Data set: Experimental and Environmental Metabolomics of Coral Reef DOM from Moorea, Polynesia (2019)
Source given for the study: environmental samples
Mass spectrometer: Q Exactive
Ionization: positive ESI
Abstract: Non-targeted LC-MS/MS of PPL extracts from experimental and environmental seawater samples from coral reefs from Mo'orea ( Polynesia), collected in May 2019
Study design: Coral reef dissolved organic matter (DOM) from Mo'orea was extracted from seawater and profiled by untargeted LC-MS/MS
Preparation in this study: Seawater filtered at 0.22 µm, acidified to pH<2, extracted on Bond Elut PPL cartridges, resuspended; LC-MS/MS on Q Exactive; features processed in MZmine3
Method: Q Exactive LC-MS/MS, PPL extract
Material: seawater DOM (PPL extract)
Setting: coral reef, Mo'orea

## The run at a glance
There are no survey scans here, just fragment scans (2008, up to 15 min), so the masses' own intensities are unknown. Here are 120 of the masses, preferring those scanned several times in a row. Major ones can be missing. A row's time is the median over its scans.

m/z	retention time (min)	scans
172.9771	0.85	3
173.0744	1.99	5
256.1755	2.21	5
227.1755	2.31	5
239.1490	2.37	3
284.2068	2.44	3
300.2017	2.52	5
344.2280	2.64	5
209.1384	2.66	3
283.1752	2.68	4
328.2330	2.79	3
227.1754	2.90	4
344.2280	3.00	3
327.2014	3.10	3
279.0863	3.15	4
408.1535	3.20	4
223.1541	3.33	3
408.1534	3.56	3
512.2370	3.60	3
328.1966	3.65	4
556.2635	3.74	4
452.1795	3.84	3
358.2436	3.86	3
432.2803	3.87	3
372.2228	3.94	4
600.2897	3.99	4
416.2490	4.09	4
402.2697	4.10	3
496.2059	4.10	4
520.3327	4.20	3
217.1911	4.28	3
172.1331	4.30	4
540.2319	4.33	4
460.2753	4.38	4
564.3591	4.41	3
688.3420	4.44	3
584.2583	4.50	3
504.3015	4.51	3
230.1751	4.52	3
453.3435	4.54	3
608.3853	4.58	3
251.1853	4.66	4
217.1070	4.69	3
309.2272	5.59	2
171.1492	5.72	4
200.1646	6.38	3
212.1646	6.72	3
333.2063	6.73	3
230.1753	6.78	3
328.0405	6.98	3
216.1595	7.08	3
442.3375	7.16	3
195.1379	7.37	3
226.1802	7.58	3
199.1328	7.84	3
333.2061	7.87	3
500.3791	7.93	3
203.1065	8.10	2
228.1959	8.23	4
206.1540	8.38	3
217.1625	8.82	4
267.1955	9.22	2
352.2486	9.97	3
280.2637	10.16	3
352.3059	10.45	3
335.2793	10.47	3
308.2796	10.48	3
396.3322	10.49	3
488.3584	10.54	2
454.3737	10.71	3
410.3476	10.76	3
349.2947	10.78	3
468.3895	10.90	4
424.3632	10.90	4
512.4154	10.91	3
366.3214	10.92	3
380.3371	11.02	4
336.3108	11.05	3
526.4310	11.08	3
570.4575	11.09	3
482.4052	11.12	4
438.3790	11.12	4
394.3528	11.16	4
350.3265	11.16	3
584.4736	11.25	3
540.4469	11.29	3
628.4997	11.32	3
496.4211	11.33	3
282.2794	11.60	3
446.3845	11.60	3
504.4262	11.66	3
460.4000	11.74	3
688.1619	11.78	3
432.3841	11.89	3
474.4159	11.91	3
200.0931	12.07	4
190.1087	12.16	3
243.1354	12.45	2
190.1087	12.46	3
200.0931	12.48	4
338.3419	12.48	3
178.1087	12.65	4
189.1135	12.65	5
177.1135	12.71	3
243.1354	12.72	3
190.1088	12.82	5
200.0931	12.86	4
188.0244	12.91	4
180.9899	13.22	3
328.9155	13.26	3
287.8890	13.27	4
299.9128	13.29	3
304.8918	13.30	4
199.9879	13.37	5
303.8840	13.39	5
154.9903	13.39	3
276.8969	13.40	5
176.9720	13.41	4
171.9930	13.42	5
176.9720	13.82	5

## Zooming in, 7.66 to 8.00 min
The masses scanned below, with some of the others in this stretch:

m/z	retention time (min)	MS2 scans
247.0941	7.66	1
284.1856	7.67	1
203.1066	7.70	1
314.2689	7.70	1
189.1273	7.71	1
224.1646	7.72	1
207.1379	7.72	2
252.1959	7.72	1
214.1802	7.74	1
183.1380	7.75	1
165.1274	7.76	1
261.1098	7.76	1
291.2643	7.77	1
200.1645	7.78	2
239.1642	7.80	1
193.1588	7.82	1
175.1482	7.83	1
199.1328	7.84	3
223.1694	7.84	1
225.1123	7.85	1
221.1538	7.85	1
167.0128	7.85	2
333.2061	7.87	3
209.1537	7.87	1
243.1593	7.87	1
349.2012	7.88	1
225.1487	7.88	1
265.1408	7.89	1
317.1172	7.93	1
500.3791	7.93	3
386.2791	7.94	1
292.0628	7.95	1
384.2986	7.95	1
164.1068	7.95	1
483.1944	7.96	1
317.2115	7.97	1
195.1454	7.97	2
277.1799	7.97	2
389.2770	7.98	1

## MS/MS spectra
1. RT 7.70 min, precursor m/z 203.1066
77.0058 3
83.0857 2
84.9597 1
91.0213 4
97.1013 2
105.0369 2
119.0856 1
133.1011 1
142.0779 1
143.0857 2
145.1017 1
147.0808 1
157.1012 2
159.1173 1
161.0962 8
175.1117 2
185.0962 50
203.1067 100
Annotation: Ion formula C13H15O2+; adduct and structure open. Confidence 1.00.
Annotated peaks:
- 83.0857: C6H11+ (C7H4O2 lost)
- 157.1012: C12H13+ (CH2O2 lost)
- 161.0962: C11H13O+ (C2H2O lost)
- 185.0962: C13H13O+ (H2O lost)
- 203.1067: C13H15O2+ precursor

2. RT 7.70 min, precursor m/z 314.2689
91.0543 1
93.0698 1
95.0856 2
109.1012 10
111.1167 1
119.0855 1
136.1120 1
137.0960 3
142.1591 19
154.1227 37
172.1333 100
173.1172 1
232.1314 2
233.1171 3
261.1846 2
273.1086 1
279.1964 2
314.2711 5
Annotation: Ion formula C18H36NO3+; adduct and structure open. Confidence 0.99.
Annotated peaks:
- 109.1012: C8H13+
- 142.1591: C9H20N+ (C9H16O3 lost)
- 154.1227: C9H16NO+ (C9H20O2 lost)
- 172.1333: C9H18NO2+ (C9H18O lost)
- 314.2711: C18H36NO3+ precursor

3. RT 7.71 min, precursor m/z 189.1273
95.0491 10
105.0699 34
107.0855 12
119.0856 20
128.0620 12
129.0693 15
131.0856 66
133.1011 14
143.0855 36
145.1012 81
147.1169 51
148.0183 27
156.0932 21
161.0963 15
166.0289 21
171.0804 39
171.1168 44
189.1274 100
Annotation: Ion formula C13H17O+; adduct and structure open. Confidence 1.00.
Annotated peaks:
- 95.0491: C6H7O+ (C7H10 lost)
- 105.0699: C8H9+ (C5H8O lost)
- 107.0855: C8H11+ (C5H6O lost)
- 119.0856: C9H11+ (C4H6O lost)
- 128.0620: C10H8+•
- 129.0693: C10H9+ (C3H8O lost)
- 131.0856: C10H11+ (C3H6O lost)
- 133.1011: C10H13+ (C3H4O lost)
- 143.0855: C11H11+ (C2H6O lost)
- 145.1012: C11H13+ (C2H4O lost)
- 147.1169: C11H15+ (C2H2O lost)
- 156.0932: C12H12+•
- 161.0963: C11H13O+ (C2H4 lost)
- 171.1168: C13H15+ (H2O lost)
- 189.1274: C13H17O+ precursor

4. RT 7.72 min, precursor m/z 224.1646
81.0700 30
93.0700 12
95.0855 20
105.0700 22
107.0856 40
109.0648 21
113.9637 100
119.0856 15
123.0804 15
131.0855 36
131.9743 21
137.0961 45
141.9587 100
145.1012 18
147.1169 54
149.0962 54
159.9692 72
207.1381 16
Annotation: Tentative composition C13H22NO2+. Confidence 0.80.
Annotated peaks:
- 81.0700: C6H9+ (C7H13NO2 lost)
- 93.0700: C7H9+ (C6H13NO2 lost)
- 95.0855: C7H11+ (C6H11NO2 lost)
- 105.0700: C8H9+ (C5H13NO2 lost)
- 107.0856: C8H11+ (C5H11NO2 lost)
- 109.0648: C7H9O+ (C6H13NO lost)
- 119.0856: C9H11+ (C4H11NO2 lost)
- 123.0804: C8H11O+ (C5H11NO lost)
- 131.0855: C10H11+
- 137.0961: C9H13O+ (C4H9NO lost)
- 145.1012: C11H13+
- 147.1169: C11H15+ (C2H7NO2 lost)
- 149.0962: C10H13O+ (C3H9NO lost)
- 207.1381: C13H19O2+ (NH3 lost)

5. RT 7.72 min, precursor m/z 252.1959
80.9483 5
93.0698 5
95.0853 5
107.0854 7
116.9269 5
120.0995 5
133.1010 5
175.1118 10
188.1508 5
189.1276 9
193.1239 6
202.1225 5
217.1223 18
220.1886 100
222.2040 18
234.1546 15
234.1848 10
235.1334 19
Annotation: Tentative composition C15H26NO2+.

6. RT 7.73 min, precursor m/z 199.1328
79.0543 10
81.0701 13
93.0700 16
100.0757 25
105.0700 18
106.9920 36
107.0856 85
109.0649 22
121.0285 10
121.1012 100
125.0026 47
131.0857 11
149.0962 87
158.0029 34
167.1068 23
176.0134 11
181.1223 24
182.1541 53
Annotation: C11H19O3+; most likely C11H18O3 as [M+H]+. No structure assigned. Confidence 0.82.
Annotated peaks:
- 79.0543: C6H7+ (C5H12O3 lost)
- 81.0701: C6H9+ (C5H10O3 lost)
- 93.0700: C7H9+ (C4H10O3 lost)
- 105.0700: C8H9+
- 107.0856: C8H11+ (C3H8O3 lost)
- 109.0649: C7H9O+ (C4H10O2 lost)
- 121.1012: C9H13+ (C2H6O3 lost)
- 131.0857: C10H11+
- 149.0962: C10H13O+
- 167.1068: C10H15O2+ (CH4O lost)
- 181.1223: C11H17O2+ (H2O lost)

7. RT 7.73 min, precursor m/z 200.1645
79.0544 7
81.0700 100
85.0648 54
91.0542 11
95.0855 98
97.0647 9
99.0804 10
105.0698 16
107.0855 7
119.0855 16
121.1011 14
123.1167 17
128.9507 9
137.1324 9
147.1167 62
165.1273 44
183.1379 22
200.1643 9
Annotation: Ion formula C11H22NO2+; adduct and structure open. Confidence 0.96.
Annotated peaks:
- 79.0544: C6H7+
- 81.0700: C6H9+ (C5H13NO2 lost)
- 85.0648: C5H9O+ (C6H13NO lost)
- 91.0542: C7H7+
- 95.0855: C7H11+ (C4H11NO2 lost)
- 97.0647: C6H9O+ (C5H13NO lost)
- 99.0804: C6H11O+ (C5H11NO lost)
- 105.0698: C8H9+
- 107.0855: C8H11+
- 119.0855: C9H11+
- 121.1011: C9H13+
- 123.1167: C9H15+ (C2H7NO2 lost)
- 137.1324: C10H17+ (CH5NO2 lost)
- 147.1167: C11H15+ (2 H2O + NH3 lost)
- 165.1273: C11H17O+ (H2O + NH3 lost)
- 183.1379: C11H19O2+ (NH3 lost)
- 200.1643: C11H22NO2+ precursor

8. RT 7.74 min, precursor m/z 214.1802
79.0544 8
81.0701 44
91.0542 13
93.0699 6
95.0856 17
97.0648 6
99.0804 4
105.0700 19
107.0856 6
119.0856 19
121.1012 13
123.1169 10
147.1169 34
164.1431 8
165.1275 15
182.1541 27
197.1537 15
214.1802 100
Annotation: Ion formula C12H24NO2+; adduct and structure open. Confidence 1.00.
Annotated peaks:
- 79.0544: C6H7+
- 81.0701: C6H9+ (C6H15NO2 lost)
- 91.0542: C7H7+
- 93.0699: C7H9+
- 95.0856: C7H11+ (C5H13NO2 lost)
- 97.0648: C6H9O+ (C6H15NO lost)
- 99.0804: C6H11O+ (C6H13NO lost)
- 105.0700: C8H9+
- 107.0856: C8H11+
- 119.0856: C9H11+
- 121.1012: C9H13+
- 123.1169: C9H15+ (C3H9NO2 lost)
- 147.1169: C11H15+
- 164.1431: C11H18N+
- 165.1275: C11H17O+
- 182.1541: C11H20NO+ (CH4O lost)
- 197.1537: C12H21O2+ (NH3 lost)
- 214.1802: C12H24NO2+ precursor

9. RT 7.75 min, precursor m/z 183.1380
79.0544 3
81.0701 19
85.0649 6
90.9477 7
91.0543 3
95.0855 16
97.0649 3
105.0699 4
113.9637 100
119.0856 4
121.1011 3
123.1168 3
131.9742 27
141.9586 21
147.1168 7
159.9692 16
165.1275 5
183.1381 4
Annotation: C11H19O2+; most likely C11H18O2 as [M+H]+. No structure assigned. Much of the strong signal is not assigned to this ion.

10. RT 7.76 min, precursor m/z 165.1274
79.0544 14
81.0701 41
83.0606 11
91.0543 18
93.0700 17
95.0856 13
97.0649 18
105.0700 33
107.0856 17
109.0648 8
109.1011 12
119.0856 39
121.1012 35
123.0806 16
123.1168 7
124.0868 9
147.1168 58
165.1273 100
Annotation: Elutes with scan 9, and the two masses fit one molecule, C11H18O2, as [M+H]+ there and [M+H-H2O]+ here. That would make the ion C11H17O+.
Annotated peaks:
- 79.0544: C6H7+ (C5H10O lost)
- 81.0701: C6H9+ (C5H8O lost)
- 91.0543: C7H7+ (C4H10O lost)
- 93.0700: C7H9+ (C4H8O lost)
- 95.0856: C7H11+ (C4H6O lost)
- 97.0649: C6H9O+ (C5H8 lost)
- 105.0700: C8H9+ (C3H8O lost)
- 107.0856: C8H11+ (C3H6O lost)
- 109.0648: C7H9O+ (C4H8 lost)
- 109.1011: C8H13+ (C3H4O lost)
- 119.0856: C9H11+ (C2H6O lost)
- 121.1012: C9H13+ (C2H4O lost)
- 123.0806: C8H11O+ (C3H6 lost)
- 123.1168: C9H15+ (C2H2O lost)
- 147.1168: C11H15+ (H2O lost)
- 165.1273: C11H17O+ precursor

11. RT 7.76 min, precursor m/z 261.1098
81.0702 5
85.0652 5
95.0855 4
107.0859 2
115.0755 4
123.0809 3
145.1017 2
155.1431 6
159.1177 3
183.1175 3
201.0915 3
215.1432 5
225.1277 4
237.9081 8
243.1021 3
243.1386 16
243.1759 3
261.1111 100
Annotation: Tentative composition C13H18NaO4+. This scan alone may not settle the call.

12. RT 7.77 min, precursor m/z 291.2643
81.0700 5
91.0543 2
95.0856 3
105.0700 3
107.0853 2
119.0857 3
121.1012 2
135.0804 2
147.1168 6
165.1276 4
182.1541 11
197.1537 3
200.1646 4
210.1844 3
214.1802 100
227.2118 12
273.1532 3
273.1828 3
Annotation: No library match. Tentative formulas, best first: C15H35N2O3+, score 0.15.

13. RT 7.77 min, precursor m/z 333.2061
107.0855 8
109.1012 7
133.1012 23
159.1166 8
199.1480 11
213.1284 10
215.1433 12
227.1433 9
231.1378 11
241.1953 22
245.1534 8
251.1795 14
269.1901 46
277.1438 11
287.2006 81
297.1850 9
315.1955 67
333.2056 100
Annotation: C20H29O4+; most likely C20H28O4 as [M+H]+. No structure assigned. Confidence 0.91.
Annotated peaks:
- 107.0855: C8H11+
- 109.1012: C8H13+
- 133.1012: C10H13+
- 159.1166: C12H15+ (C8H14O4 lost)
- 199.1480: C15H19+ (C5H10O4 lost)
- 213.1284: C15H17O+ (C5H12O3 lost)
- 215.1433: C15H19O+ (C5H10O3 lost)
- 227.1433: C16H19O+ (C4H10O3 lost)
- 231.1378: C15H19O2+ (C5H10O2 lost)
- 241.1953: C18H25+ (C2H4O4 lost)
- 245.1534: C16H21O2+ (C4H8O2 lost)
- 251.1795: C19H23+
- 269.1901: C19H25O+ (CH2O2 + H2O lost)
- 277.1438: C16H21O4+ (C4H8 lost)
- 287.2006: C19H27O2+ (CH2O2 lost)
- 297.1850: C20H25O2+ (2 H2O lost)
- 315.1955: C20H27O3+ (H2O lost)
- 333.2056: C20H29O4+ precursor

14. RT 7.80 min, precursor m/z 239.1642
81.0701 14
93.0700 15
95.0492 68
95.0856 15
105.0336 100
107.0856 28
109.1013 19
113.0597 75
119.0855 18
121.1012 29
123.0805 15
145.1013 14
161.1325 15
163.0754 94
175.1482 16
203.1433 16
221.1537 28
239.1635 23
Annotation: C14H23O3+; most likely C14H22O3 as [M+H]+. No structure assigned. Confidence 0.82.
Annotated peaks:
- 81.0701: C6H9+ (C8H14O3 lost)
- 93.0700: C7H9+ (C7H14O3 lost)
- 95.0492: C6H7O+ (C8H16O2 lost)
- 95.0856: C7H11+ (C7H12O3 lost)
- 105.0336: C7H5O+
- 107.0856: C8H11+ (C6H12O3 lost)
- 109.1013: C8H13+ (C6H10O3 lost)
- 113.0597: C6H9O2+ (C8H14O lost)
- 119.0855: C9H11+ (C5H12O3 lost)
- 121.1012: C9H13+ (C5H10O3 lost)
- 123.0805: C8H11O+ (C6H12O2 lost)
- 145.1013: C11H13+
- 161.1325: C12H17+ (C2H6O3 lost)
- 175.1482: C13H19+ (CH2O2 + H2O lost)
- 203.1433: C14H19O+ (2 H2O lost)
- 221.1537: C14H21O2+ (H2O lost)
- 239.1635: C14H23O3+ precursor

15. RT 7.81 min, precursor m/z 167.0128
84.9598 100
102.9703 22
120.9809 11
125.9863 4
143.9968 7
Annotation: Reads as inorganic or metal-containing ion. Confidence 0.80.

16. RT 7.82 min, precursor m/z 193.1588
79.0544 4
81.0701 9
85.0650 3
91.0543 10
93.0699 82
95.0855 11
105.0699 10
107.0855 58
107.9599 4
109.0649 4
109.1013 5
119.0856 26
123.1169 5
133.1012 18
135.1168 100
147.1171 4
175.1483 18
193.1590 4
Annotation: C13H21O+; most likely C13H20O as [M+H]+. No structure assigned. Confidence 0.77.
Structure candidates for C13H20O [M+H]+, most likely first:
- Ionone, CC(=O)C=CC1C(C)=CCCC1(C)C: 0.05
- 1-(3-methyl-6-prop-1-en-2-ylcyclohex-2-en-1-yl)propan-2-one, C=C(C)C1CCC(C)=CC1CC(C)=O: 0.05
- pseudoionone, CC(=O)C=CC=C(C)CCC=C(C)C: 0.04
- none of these: 0.86
Annotated peaks:
- 79.0544: C6H7+ (C7H14O lost)
- 81.0701: C6H9+ (C7H12O lost)
- 91.0543: C7H7+ (C6H14O lost)
- 93.0699: C7H9+ (C6H12O lost)
- 95.0855: C7H11+ (C6H10O lost)
- 105.0699: C8H9+ (C5H12O lost)
- 107.0855: C8H11+ (C5H10O lost)
- 109.0649: C7H9O+ (C6H12 lost)
- 109.1013: C8H13+ (C5H8O lost)
- 119.0856: C9H11+ (C4H10O lost)
- 123.1169: C9H15+ (C4H6O lost)
- 133.1012: C10H13+ (C3H8O lost)
- 135.1168: C10H15+ (C3H6O lost)
- 147.1171: C11H15+ (C2H6O lost)
- 175.1483: C13H19+ (H2O lost)
- 193.1590: C13H21O+ precursor

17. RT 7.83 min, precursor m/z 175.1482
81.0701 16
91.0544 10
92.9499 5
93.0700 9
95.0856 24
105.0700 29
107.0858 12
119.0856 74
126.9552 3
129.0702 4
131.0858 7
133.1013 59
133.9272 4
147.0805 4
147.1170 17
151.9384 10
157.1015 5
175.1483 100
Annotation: Comes out with scan 16, and the two masses fit one molecule, C13H20O, as [M+H]+ there and [M+H-H2O]+ here. That would make the ion C13H19+.
Structure candidates for C13H20O [M+H-H2O]+, most likely first:
- 2,5,5-trimethyl-1,3,6,7-tetrahydronaphthalen-2-ol, CC1(O)CC=C2C(=CCCC2(C)C)C1: 0.12
- CC1=CC2=CC(O)CC(C)(C)C2CC1 (in silico): 0.03
- none of these: 0.85
Annotated peaks:
- 81.0701: C6H9+ (C7H10 lost)
- 91.0544: C7H7+ (C6H12 lost)
- 93.0700: C7H9+ (C6H10 lost)
- 95.0856: C7H11+ (C6H8 lost)
- 105.0700: C8H9+ (C5H10 lost)
- 107.0858: C8H11+ (C5H8 lost)
- 119.0856: C9H11+ (C4H8 lost)
- 131.0858: C10H11+ (C3H8 lost)
- 133.1013: C10H13+ (C3H6 lost)
- 147.1170: C11H15+ (C2H4 lost)
- 175.1483: C13H19+ precursor

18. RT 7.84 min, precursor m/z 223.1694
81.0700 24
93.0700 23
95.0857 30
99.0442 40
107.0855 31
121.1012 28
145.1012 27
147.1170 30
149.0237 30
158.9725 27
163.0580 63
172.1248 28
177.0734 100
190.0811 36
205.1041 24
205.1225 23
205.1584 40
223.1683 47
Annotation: C14H23O2+; most likely C14H22O2 as [M+H]+. No structure assigned. Confidence 0.84.
Annotated peaks:
- 81.0700: C6H9+ (C8H14O2 lost)
- 93.0700: C7H9+ (C7H14O2 lost)
- 95.0857: C7H11+ (C7H12O2 lost)
- 99.0442: C5H7O2+ (C9H16 lost)
- 107.0855: C8H11+ (C6H12O2 lost)
- 121.1012: C9H13+ (C5H10O2 lost)
- 145.1012: C11H13+
- 147.1170: C11H15+ (C3H8O2 lost)
- 172.1248: C13H16+•
- 205.1584: C14H21O+ (H2O lost)
- 223.1683: C14H23O2+ precursor

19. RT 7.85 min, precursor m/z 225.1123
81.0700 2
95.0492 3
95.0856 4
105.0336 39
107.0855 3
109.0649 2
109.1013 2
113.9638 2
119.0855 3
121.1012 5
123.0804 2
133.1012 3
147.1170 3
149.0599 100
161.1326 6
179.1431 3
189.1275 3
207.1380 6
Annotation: C12H17O4+; most likely C12H16O4 as [M+H]+. No structure assigned. Confidence 0.96. Class: Benzene and substituted derivatives.
Structure candidates for C12H16O4 [M+H]+, most likely first:
- 2-(2-methoxyethoxy)ethyl benzoate, COCCOCCOC(=O)c1ccccc1: 0.48
- none of these: 0.52
Annotated peaks:
- 105.0336: C7H5O+ (C5H12O3 lost)
- 121.1012: C9H13+ (C3H4O4 lost)
- 149.0599: C9H9O2+ (C3H8O2 lost)

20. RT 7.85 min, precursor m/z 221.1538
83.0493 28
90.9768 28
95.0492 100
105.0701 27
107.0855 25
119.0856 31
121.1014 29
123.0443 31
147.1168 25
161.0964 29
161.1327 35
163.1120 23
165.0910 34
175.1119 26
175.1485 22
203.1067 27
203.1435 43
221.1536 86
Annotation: Elutes with scan 14, and together they fit one molecule, C14H22O3, as [M+H]+ there and [M+H-H2O]+ here. That would make the ion C14H21O2+.
Annotated peaks:
- 83.0493: C5H7O+ (C9H14O lost)
- 95.0492: C6H7O+ (C8H14O lost)
- 105.0701: C8H9+ (C6H12O2 lost)
- 107.0855: C8H11+ (C6H10O2 lost)
- 119.0856: C9H11+ (C5H10O2 lost)
- 121.1014: C9H13+ (C5H8O2 lost)
- 123.0443: C7H7O2+ (C7H14 lost)
- 147.1168: C11H15+ (C3H6O2 lost)
- 161.0964: C11H13O+ (C3H8O lost)
- 161.1327: C12H17+ (C2H4O2 lost)
- 163.1120: C11H15O+ (C3H6O lost)
- 165.0910: C10H13O2+ (C4H8 lost)
- 175.1119: C12H15O+ (C2H6O lost)
- 175.1485: C13H19+ (CH2O2 lost)
- 203.1435: C14H19O+ (H2O lost)
- 221.1536: C14H21O2+ precursor

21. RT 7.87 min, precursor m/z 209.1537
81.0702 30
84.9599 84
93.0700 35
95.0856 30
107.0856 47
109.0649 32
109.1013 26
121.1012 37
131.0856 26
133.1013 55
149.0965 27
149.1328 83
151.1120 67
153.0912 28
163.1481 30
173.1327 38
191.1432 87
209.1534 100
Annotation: Ion formula C13H21O2+; adduct and structure open. Confidence 1.00.
Annotated peaks:
- 81.0702: C6H9+ (C7H12O2 lost)
- 93.0700: C7H9+ (C6H12O2 lost)
- 95.0856: C7H11+ (C6H10O2 lost)
- 107.0856: C8H11+ (C5H10O2 lost)
- 109.0649: C7H9O+ (C6H12O lost)
- 109.1013: C8H13+ (C5H8O2 lost)
- 121.1012: C9H13+ (C4H8O2 lost)
- 131.0856: C10H11+
- 133.1013: C10H13+ (C3H8O2 lost)
- 149.0965: C10H13O+ (C3H8O lost)
- 149.1328: C11H17+ (C2H4O2 lost)
- 151.1120: C10H15O+ (C3H6O lost)
- 153.0912: C9H13O2+ (C4H8 lost)
- 163.1481: C12H19+ (CH2O2 lost)
- 173.1327: C13H17+ (2 H2O lost)
- 191.1432: C13H19O+ (H2O lost)
- 209.1534: C13H21O2+ precursor

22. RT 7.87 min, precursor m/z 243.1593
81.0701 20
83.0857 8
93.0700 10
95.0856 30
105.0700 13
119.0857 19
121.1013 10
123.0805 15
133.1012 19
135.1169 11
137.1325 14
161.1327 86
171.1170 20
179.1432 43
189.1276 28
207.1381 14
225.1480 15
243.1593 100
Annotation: A weak lead: FA 13:2;O2, C13H22O4, [M+H]+. Confidence 0.51.
Annotated peaks:
- 81.0701: C6H9+ (C7H14O4 lost)
- 83.0857: C6H11+ (C7H12O4 lost)
- 93.0700: C7H9+ (C6H14O4 lost)
- 95.0856: C7H11+ (C6H12O4 lost)
- 105.0700: C8H9+
- 119.0857: C9H11+
- 121.1013: C9H13+ (C4H10O4 lost)
- 123.0805: C8H11O+ (C5H12O3 lost)
- 133.1012: C10H13+
- 135.1169: C10H15+ (C3H8O4 lost)
- 137.1325: C10H17+ (C3H6O4 lost)
- 161.1327: C12H17+
- 171.1170: C13H15+
- 179.1432: C12H19O+ (CH2O2 + H2O lost)
- 189.1276: C13H17O+ (3 H2O lost)
- 207.1381: C13H19O2+ (2 H2O lost)
- 225.1480: C13H21O3+ (H2O lost)
- 243.1593: C13H23O4+ precursor

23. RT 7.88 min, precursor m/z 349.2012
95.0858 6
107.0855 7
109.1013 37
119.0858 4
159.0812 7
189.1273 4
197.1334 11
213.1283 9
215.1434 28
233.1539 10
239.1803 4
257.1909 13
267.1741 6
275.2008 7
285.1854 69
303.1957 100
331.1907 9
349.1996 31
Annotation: C20H29O5+; most likely C20H28O5 as [M+H]+. No structure assigned. Confidence 0.96.
Annotated peaks:
- 95.0858: C7H11+
- 107.0855: C8H11+
- 109.1013: C8H13+
- 119.0858: C9H11+
- 159.0812: C11H11O+ (C9H18O4 lost)
- 189.1273: C13H17O+ (C7H12O4 lost)
- 197.1334: C15H17+ (C5H12O5 lost)
- 213.1283: C15H17O+ (C5H12O4 lost)
- 215.1434: C15H19O+ (C5H10O4 lost)
- 233.1539: C15H21O2+ (C5H8O3 lost)
- 239.1803: C18H23+ (C2H6O5 lost)
- 257.1909: C18H25O+ (C2H4O4 lost)
- 267.1741: C19H23O+
- 275.2008: C18H27O2+ (C2H2O3 lost)
- 285.1854: C19H25O2+ (CH2O2 + H2O lost)
- 303.1957: C19H27O3+ (CH2O2 lost)
- 331.1907: C20H27O4+ (H2O lost)
- 349.1996: C20H29O5+ precursor

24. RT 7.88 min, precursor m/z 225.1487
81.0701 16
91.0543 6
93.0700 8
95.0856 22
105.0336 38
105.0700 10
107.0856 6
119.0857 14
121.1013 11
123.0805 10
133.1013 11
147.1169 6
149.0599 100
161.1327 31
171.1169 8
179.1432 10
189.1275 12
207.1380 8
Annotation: Appears at about the same time as scan 22, and together they fit one molecule, C13H22O4, as [M+H]+ there and [M+H-H2O]+ here. The ion is then C13H21O3+.
Annotated peaks:
- 81.0701: C6H9+ (C7H12O3 lost)
- 91.0543: C7H7+ (C6H14O3 lost)
- 93.0700: C7H9+ (C6H12O3 lost)
- 95.0856: C7H11+ (C6H10O3 lost)
- 105.0336: C7H5O+
- 105.0700: C8H9+ (C5H12O3 lost)
- 107.0856: C8H11+ (C5H10O3 lost)
- 119.0857: C9H11+ (C4H10O3 lost)
- 121.1013: C9H13+ (C4H8O3 lost)
- 123.0805: C8H11O+ (C5H10O2 lost)
- 133.1013: C10H13+ (C3H8O3 lost)
- 147.1169: C11H15+ (C2H6O3 lost)
- 161.1327: C12H17+ (CH2O2 + H2O lost)
- 171.1169: C13H15+ (3 H2O lost)
- 179.1432: C12H19O+ (CH2O2 lost)
- 189.1275: C13H17O+ (2 H2O lost)
- 207.1380: C13H19O2+ (H2O lost)

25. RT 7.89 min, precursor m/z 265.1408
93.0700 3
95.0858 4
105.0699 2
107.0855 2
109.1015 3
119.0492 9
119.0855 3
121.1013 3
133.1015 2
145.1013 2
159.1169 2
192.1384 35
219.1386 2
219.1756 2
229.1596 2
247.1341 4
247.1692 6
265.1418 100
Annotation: Appears at about the same time as scan 22, and the two masses fit one molecule, C13H22O4, as [M+H]+ there and [M+Na]+ here. That would make the ion C13H22NaO4+.

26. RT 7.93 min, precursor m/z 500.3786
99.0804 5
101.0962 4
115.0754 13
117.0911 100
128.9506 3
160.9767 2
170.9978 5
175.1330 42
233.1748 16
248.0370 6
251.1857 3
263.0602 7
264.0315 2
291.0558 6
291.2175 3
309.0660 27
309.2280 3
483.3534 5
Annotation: [M+NH4]+ of C24H50O9; probably PPG (8), CC(O)COC(C)COC(C)COC(C)COC(C)COC(C)COC(C)COC(C)CO or a near isomer. Confidence 0.82. Class: Organooxygen compounds.
Structure candidates for C24H50O9 [M+NH4]+, most likely first:
- PPG (8), CC(O)COC(C)COC(C)COC(C)COC(C)COC(C)COC(C)COC(C)CO: 0.39
- none of these: 0.61
Annotated peaks:
- 99.0804: C6H11O+
- 115.0754: C6H11O2+
- 117.0911: C6H13O2+
- 175.1330: C9H19O3+
- 233.1748: C12H25O4+
- 483.3534: C24H51O9+ (NH3 lost)

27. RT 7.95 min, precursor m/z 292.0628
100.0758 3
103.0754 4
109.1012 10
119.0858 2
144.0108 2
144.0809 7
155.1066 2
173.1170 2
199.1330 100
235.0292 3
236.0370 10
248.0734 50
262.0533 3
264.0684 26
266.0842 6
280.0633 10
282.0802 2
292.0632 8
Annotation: Reads as metal adduct ion. Confidence 0.55.

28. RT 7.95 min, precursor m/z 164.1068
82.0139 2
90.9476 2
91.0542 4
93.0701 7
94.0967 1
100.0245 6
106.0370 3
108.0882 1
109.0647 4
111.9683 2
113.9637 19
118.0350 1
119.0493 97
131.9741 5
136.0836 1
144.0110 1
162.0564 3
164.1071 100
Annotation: Ion formula C10H14NO+; adduct and structure open. This scan alone may not settle the call. Confidence 0.98.
Annotated peaks:
- 93.0701: C7H9+ (C3H5NO lost)
- 119.0493: C8H7O+ (C2H7N lost)
- 164.1071: C10H14NO+ precursor

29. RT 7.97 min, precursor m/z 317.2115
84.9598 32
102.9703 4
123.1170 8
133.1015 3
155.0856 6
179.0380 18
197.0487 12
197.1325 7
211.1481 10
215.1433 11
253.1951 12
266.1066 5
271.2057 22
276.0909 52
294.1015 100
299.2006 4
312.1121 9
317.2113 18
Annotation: C20H29O3+; most likely C20H28O3 as [M+H]+. No structure assigned. Much of the strong signal is not assigned to this ion.

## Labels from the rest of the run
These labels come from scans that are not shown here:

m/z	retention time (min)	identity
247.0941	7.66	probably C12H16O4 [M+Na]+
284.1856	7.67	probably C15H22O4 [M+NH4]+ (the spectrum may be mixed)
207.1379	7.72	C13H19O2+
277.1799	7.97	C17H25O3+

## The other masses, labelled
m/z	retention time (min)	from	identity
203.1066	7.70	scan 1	C13H15O2+
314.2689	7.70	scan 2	C18H36NO3+
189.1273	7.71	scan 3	C13H17O+
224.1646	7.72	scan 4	tentatively C13H22NO2+
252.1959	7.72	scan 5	tentatively C15H26NO2+
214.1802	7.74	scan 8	C12H24NO2+
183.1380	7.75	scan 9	probably C11H18O2 [M+H]+ (the spectrum may be mixed)
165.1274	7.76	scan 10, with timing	probably [M+H-H2O]+ of the molecule that gives 183.1380 (C11H18O2)
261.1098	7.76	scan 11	tentatively C13H18NaO4+
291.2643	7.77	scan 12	not assigned
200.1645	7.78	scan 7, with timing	probably [M+NH4]+ of the molecule that gives 183.1380 (C11H18O2)
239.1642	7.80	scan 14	probably C14H22O3 [M+H]+
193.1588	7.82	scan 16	probably C13H20O [M+H]+
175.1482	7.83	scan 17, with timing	probably [M+H-H2O]+ of the molecule that gives 193.1588 (C13H20O)
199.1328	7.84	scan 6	probably C11H18O3 [M+H]+
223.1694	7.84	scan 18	probably C14H22O2 [M+H]+
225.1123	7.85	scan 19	probably C12H16O4 [M+H]+
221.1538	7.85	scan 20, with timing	probably [M+H-H2O]+ of the molecule that gives 239.1642 (C14H22O3)
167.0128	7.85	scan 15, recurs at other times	probably an inorganic or metal-containing ion (perhaps background, or a peak's tail)
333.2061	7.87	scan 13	probably C20H28O4 [M+H]+
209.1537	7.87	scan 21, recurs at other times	C13H21O2+ (perhaps background, or a peak's tail)
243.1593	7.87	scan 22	tentatively FA 13:2;O2, C13H22O4 [M+H]+
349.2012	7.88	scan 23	probably C20H28O5 [M+H]+
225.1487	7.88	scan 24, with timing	probably [M+H-H2O]+ of the molecule that gives 243.1593 (tentatively FA 13:2;O2)
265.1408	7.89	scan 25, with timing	probably [M+Na]+ of the molecule that gives 243.1593 (tentatively FA 13:2;O2)
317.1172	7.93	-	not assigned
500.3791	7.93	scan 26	likely PPG (8) or an isomer, C24H50O9 [M+NH4]+, usually a lab contaminant
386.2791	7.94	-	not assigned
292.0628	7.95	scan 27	probably a metal adduct ion
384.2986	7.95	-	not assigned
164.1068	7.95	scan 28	probably C10H14NO+
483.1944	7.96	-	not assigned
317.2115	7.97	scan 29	probably C20H28O3 [M+H]+ (the spectrum may be mixed)
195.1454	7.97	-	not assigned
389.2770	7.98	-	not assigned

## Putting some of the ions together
- At 7.75 min, 3 masses probably come from one molecule, C11H18O2: 183.1380 [M+H]+, 200.1645 [M+NH4]+ and 165.1274 [M+H-H2O]+.
- At 7.80 min, 2 masses probably come from one molecule, C14H22O3: 239.1642 [M+H]+ and 221.1538 [M+H-H2O]+.
- At 7.82 min, 2 masses probably come from one molecule, C13H20O: 193.1588 [M+H]+ and 175.1482 [M+H-H2O]+.
- At 7.87 min, 3 masses probably come from one molecule, tentatively FA 13:2;O2 (C13H22O4): 243.1593 [M+H]+, 265.1408 [M+Na]+ and 225.1487 [M+H-H2O]+.